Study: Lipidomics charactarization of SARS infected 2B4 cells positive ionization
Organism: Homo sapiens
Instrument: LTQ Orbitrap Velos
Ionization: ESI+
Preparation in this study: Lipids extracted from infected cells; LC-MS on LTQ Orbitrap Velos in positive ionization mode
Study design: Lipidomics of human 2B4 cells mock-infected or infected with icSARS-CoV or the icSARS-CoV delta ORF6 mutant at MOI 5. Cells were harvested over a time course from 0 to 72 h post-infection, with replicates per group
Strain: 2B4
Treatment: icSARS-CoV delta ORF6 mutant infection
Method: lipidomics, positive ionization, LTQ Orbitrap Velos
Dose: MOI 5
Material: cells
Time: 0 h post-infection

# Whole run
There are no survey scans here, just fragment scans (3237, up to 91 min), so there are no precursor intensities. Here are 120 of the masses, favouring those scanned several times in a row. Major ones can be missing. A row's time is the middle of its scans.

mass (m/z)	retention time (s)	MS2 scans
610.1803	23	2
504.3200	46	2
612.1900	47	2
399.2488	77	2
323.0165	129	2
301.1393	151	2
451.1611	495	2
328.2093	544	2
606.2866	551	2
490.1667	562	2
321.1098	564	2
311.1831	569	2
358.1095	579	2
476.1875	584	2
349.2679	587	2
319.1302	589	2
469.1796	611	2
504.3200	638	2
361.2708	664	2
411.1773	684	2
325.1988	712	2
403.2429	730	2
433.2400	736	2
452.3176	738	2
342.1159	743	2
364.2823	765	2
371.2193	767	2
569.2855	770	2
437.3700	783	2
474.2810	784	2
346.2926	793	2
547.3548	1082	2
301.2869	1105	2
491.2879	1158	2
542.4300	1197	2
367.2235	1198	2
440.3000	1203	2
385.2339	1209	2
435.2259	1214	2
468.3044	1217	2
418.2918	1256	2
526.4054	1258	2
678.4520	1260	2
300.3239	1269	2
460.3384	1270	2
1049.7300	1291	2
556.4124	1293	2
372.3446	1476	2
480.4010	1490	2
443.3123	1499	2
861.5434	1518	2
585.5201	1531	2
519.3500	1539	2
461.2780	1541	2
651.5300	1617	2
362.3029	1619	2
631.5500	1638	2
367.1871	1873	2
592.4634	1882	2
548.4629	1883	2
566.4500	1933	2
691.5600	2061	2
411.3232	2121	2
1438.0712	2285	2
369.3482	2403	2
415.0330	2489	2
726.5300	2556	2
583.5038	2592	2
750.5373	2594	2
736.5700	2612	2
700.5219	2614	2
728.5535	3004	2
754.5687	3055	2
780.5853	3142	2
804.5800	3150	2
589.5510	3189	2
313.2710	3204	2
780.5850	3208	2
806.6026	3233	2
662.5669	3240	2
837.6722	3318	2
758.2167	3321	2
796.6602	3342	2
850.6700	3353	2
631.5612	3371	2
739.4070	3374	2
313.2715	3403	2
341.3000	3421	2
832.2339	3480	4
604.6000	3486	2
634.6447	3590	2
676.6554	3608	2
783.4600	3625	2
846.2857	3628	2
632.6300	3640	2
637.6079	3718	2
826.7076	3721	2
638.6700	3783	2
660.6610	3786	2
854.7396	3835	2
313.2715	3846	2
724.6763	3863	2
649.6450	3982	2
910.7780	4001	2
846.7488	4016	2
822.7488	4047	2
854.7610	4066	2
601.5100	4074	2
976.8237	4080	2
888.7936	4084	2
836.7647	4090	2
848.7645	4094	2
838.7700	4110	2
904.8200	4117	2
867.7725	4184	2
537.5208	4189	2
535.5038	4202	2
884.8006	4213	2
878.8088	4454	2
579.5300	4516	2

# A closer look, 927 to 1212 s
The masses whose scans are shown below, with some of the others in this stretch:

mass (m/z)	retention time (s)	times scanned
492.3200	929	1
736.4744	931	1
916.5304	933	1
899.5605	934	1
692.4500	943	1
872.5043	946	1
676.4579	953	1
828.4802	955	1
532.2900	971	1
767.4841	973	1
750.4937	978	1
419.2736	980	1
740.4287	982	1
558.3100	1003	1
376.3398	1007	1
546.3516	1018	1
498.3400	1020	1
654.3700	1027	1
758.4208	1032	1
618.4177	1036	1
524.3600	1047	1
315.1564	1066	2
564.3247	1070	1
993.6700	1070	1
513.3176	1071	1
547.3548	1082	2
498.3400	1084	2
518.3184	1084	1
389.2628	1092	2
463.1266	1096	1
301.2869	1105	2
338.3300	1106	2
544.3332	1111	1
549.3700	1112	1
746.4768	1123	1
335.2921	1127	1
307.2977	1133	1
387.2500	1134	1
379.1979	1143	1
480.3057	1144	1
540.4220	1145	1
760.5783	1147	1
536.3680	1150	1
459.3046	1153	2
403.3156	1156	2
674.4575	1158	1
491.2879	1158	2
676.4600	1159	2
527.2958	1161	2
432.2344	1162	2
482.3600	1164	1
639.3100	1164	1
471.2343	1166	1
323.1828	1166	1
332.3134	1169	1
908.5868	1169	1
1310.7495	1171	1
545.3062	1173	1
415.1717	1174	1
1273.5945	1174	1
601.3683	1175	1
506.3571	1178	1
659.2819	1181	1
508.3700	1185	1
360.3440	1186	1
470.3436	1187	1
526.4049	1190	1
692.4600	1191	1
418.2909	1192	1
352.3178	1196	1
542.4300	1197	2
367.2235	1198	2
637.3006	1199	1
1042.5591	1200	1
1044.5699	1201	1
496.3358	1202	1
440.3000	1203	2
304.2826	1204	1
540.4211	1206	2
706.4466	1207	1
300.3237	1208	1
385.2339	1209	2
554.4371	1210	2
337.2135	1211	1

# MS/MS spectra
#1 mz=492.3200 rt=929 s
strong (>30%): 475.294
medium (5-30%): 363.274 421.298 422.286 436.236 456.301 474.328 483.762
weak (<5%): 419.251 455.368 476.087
Precursor loses NH3 to 475.294. Best ion formula, uncertain: C28H47NO4P+. This ion alone may not settle the call.

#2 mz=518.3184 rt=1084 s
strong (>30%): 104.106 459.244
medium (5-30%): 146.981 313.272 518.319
Precursor loses C3H9N to 459.244. Peaks explained: 459.244 C21H41NaO7P+, 313.272 C19H37O3+, 146.981 C2H5NaO4P+, 104.106 C5H14NO+. Likely the lipid LPC 16:0 (C24H50NO7P, [M+Na]+).

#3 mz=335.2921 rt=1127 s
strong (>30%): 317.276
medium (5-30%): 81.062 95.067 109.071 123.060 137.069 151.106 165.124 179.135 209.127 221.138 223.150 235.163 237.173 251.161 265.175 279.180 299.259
Best ion formula, uncertain: C22H39O2+. A better scan would help confirm this. Much of the strong signal is not assigned to this ion.

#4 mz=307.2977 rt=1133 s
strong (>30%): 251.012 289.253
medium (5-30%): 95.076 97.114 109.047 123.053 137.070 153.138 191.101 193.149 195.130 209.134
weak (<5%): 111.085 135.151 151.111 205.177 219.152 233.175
The ion is C21H39O+. A better scan would help confirm this. Much of the strong signal is not assigned to this ion.

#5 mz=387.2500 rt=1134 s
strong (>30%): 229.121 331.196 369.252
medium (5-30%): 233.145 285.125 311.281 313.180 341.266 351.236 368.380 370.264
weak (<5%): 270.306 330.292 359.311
Best ion formula, uncertain: C24H35O4+. A better scan would help confirm this. Much of the strong signal is not assigned to this ion.

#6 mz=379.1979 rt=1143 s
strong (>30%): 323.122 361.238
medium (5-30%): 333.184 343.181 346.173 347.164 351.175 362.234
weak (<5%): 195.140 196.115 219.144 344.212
Best ion formula, uncertain: C20H33ClNaO3+. This ion alone may not settle the call. Much of the strong signal is not assigned to this ion.

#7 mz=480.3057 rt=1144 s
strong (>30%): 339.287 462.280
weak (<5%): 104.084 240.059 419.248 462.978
LPE 18:1, C23H46NO7P, [M+H]+; lysophosphatidylethanolamine by its class-specific fragments.

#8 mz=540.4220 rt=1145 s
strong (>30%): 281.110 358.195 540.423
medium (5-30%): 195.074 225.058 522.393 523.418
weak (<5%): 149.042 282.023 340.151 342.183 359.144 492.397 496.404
Best ion formula, uncertain: C31H58NO6+. A better scan would help confirm this.

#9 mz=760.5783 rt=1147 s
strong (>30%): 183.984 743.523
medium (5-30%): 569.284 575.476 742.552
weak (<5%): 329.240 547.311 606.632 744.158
Best ion formula, uncertain: C42H83NO8P+. A better scan would help confirm this. Much of the strong signal is not assigned to this ion.

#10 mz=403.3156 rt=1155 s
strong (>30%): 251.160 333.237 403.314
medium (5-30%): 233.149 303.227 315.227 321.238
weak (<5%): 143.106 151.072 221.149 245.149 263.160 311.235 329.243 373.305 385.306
Fragments with one fitting formula: 143.106 C8H15O2+. Candidate ion formulas, none certain: C24H44NaO3+ 0.20.

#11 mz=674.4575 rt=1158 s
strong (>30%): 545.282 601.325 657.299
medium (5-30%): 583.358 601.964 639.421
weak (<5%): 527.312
Precursor loses H2O + NH3 to 639.421. Best ion formula, uncertain: C39H64NO8+. A better scan would help confirm this. Much of the strong signal is not assigned to this ion.

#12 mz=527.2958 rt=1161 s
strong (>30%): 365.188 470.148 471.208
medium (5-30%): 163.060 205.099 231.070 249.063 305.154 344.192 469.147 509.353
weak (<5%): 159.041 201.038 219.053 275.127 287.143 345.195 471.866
Best ion formula, uncertain: C31H43O7+. A better scan would help confirm this. Much of the strong signal is not assigned to this ion.

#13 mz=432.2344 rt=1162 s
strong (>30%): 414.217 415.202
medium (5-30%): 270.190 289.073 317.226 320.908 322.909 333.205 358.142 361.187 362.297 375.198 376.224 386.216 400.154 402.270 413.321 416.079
Best ion formula, uncertain: C24H34NO6+. A better scan would help confirm this.

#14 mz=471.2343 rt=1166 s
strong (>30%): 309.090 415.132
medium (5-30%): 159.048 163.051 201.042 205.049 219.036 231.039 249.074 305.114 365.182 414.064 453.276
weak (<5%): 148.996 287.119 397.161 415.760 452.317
The ion is C27H35O7+. A better scan would help confirm this. Much of the strong signal is not assigned to this ion.

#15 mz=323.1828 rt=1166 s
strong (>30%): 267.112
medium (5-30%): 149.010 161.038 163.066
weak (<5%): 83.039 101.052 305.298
Best ion formula, uncertain: C18H27O5+. A better scan would help confirm this. Much of the strong signal is not assigned to this ion.

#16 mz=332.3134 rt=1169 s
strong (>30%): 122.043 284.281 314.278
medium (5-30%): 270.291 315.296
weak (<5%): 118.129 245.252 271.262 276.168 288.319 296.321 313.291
Best ion formula, uncertain: C19H42NO3+. A better scan would help confirm this.

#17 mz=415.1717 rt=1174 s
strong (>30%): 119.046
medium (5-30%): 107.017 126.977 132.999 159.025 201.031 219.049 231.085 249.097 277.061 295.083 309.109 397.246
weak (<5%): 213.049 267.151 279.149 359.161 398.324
The ion is C23H27O7+. A better scan would help confirm this. Much of the strong signal is not assigned to this ion.

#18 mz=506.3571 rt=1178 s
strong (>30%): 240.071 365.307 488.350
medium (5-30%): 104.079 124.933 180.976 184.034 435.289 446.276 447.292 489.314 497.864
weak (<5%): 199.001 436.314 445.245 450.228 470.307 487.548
The ion is C26H53NO6P+. A better scan would help confirm this.

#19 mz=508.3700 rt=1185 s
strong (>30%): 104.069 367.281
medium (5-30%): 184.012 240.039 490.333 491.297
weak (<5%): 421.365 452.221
Best ion formula, uncertain: C26H55NO6P+. A better scan would help confirm this.

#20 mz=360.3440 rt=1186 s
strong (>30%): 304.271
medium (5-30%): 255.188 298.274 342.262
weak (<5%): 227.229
Best ion formula, uncertain: C21H46NO3+. A better scan would help confirm this. Much of the strong signal is not assigned to this ion.

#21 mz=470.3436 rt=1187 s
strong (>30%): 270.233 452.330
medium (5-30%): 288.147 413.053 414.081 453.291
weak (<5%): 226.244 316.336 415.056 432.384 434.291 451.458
Best ion formula, uncertain: C26H48NO6+.

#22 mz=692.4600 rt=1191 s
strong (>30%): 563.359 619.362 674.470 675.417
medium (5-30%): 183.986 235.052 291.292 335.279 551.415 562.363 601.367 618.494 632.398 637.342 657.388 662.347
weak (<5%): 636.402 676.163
Best ion formula, uncertain: C41H62N3O6+. A better scan would help confirm this. Much of the strong signal is not assigned to this ion.

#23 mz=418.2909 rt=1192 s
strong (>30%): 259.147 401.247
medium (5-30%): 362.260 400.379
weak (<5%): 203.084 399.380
Best ion formula, uncertain: C25H40NO4+. A better scan would help confirm this. Much of the strong signal is not assigned to this ion.

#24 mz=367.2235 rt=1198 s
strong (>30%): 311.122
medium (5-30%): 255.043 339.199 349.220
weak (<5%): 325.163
Best ion formula, uncertain: C24H31O3+. This ion alone may not settle the call. Much of the strong signal is not assigned to this ion.

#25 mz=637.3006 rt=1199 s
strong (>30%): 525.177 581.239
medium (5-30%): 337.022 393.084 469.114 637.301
Precursor loses C4H8 to 581.239. [M+H]+ of C33H50O8P2; best candidate, uncertain: CC(C)(C)c1ccc(OP2(=O)OCC3(CO2)COP(=O)(Oc2ccc(C(C)(C)C)cc2C(C)(C)C)OC3)c(C(C)(C)C)c1. A better scan would help confirm this.
Candidates for C33H50O8P2 [M+H]+, with the chance of each: CC(C)(C)c1ccc(OP2(=O)OCC3(CO2)COP(=O)(Oc2ccc(C(C)(C)C)cc2C(C)(C)C)OC3)c(C(C)(C)C)c1 (60%); not listed (40%)

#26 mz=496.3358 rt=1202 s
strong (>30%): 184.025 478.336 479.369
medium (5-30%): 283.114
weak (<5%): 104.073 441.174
The ion is C24H51NO7P+. A better scan would help confirm this. Much of the strong signal is not assigned to this ion.

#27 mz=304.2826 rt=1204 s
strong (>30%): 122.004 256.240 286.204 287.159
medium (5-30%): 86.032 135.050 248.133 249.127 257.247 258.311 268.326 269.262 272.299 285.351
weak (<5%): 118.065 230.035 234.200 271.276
Best ion formula, uncertain: C17H38NO3+. A better scan would help confirm this.

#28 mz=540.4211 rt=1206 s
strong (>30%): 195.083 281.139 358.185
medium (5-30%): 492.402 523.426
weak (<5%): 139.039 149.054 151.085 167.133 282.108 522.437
Best ion formula, uncertain: C31H58NO6+. A better scan would help confirm this.

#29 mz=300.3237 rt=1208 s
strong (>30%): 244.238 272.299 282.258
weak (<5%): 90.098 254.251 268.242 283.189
The ion is C19H42NO+. A better scan would help confirm this.

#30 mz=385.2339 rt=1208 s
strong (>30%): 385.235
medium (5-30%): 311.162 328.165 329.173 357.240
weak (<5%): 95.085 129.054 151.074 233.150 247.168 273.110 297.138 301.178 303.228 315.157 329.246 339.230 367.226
Assigned ions: 357.240 C23H33O3+, 339.230 C23H31O2+, 329.173 C20H25O4+, 311.162 C20H23O3+. The ion is C24H33O4+.

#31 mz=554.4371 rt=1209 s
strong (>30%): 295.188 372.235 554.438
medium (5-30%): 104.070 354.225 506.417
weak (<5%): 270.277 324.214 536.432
Best ion formula, uncertain: C32H60NO6+. A better scan would help confirm this.

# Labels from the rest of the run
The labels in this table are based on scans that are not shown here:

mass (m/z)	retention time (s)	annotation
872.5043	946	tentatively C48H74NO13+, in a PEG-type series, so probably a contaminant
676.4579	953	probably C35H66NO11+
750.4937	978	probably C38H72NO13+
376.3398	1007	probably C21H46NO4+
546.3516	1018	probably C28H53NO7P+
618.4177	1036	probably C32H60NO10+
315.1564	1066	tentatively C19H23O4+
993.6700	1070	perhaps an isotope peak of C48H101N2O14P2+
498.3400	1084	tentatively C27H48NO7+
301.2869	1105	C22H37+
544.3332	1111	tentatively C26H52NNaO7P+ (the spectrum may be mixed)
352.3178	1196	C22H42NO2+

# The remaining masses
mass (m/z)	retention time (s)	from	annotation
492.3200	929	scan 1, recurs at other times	tentatively C28H47NO4P+ (perhaps background, or a peak's tail)
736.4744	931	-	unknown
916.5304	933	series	probably a PEG-type polymer or detergent, in a series 44.026 Da apart in neutral mass
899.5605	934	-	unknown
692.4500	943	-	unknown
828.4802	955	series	probably a PEG-type polymer or detergent, in a series 44.026 Da apart in neutral mass
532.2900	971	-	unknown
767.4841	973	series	probably a PEG-type polymer or detergent, in a series 44.026 Da apart in neutral mass
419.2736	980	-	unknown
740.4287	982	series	probably a PEG-type polymer or detergent, in a series 44.026 Da apart in neutral mass
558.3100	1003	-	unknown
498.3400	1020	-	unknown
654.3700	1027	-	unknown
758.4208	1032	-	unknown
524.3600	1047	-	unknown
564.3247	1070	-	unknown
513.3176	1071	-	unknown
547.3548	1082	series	probably a PEG-type polymer or detergent, in a series 44.026 Da apart in neutral mass
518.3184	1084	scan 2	likely LPC 16:0, C24H50NO7P [M+Na]+
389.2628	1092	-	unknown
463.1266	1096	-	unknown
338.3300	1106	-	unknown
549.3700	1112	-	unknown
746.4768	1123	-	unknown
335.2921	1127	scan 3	tentatively C22H39O2+ (the spectrum may be mixed)
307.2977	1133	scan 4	probably C21H39O+ (the spectrum may be mixed)
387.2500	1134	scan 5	tentatively C24H35O4+ (the spectrum may be mixed)
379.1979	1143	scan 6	tentatively C20H33ClNaO3+ (the spectrum may be mixed)
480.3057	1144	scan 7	LPE 18:1, C23H46NO7P [M+H]+
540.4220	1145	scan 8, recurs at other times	tentatively C31H58NO6+ (perhaps background, or a peak's tail)
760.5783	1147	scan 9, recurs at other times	tentatively C42H83NO8P+ (the spectrum may be mixed) (perhaps background, or a peak's tail)
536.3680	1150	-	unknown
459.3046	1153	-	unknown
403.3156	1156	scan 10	unknown
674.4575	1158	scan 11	tentatively C39H64NO8+ (the spectrum may be mixed)
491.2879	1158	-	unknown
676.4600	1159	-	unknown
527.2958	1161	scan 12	tentatively C31H43O7+ (the spectrum may be mixed)
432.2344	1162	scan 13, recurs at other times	tentatively C24H34NO6+ (perhaps background, or a peak's tail)
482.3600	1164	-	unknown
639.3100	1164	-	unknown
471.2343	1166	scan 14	probably C27H35O7+ (the spectrum may be mixed)
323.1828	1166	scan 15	tentatively C18H27O5+ (the spectrum may be mixed)
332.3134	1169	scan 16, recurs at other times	tentatively C19H42NO3+ (perhaps background, or a peak's tail)
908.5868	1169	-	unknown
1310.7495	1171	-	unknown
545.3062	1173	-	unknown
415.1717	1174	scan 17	probably C23H27O7+ (the spectrum may be mixed)
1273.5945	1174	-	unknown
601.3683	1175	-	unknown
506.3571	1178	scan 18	probably C26H53NO6P+
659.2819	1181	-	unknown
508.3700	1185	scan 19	tentatively C26H55NO6P+
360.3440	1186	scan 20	tentatively C21H46NO3+ (the spectrum may be mixed)
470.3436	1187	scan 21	tentatively C26H48NO6+
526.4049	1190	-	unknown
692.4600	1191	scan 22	tentatively C41H62N3O6+ (the spectrum may be mixed)
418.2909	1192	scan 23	tentatively C25H40NO4+ (the spectrum may be mixed)
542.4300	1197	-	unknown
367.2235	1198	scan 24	tentatively C24H31O3+ (the spectrum may be mixed)
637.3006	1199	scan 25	tentatively CC(C)(C)c1ccc(OP2(=O)OCC3(CO2)COP(=O)(Oc2ccc(C(C)(C)C)cc2C(C)(C)C)OC3)c(C(C)(C)C)c1, C33H50O8P2 [M+H]+, usually a lab contaminant
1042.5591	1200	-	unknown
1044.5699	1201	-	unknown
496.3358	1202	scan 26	probably C24H51NO7P+ (the spectrum may be mixed)
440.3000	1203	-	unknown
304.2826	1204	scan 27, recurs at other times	tentatively C17H38NO3+ (perhaps background, or a peak's tail)
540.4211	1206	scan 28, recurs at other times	tentatively C31H58NO6+ (perhaps background, or a peak's tail)
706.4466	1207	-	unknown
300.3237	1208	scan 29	probably C19H42NO+
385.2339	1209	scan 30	C24H33O4+
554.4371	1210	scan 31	tentatively C32H60NO6+
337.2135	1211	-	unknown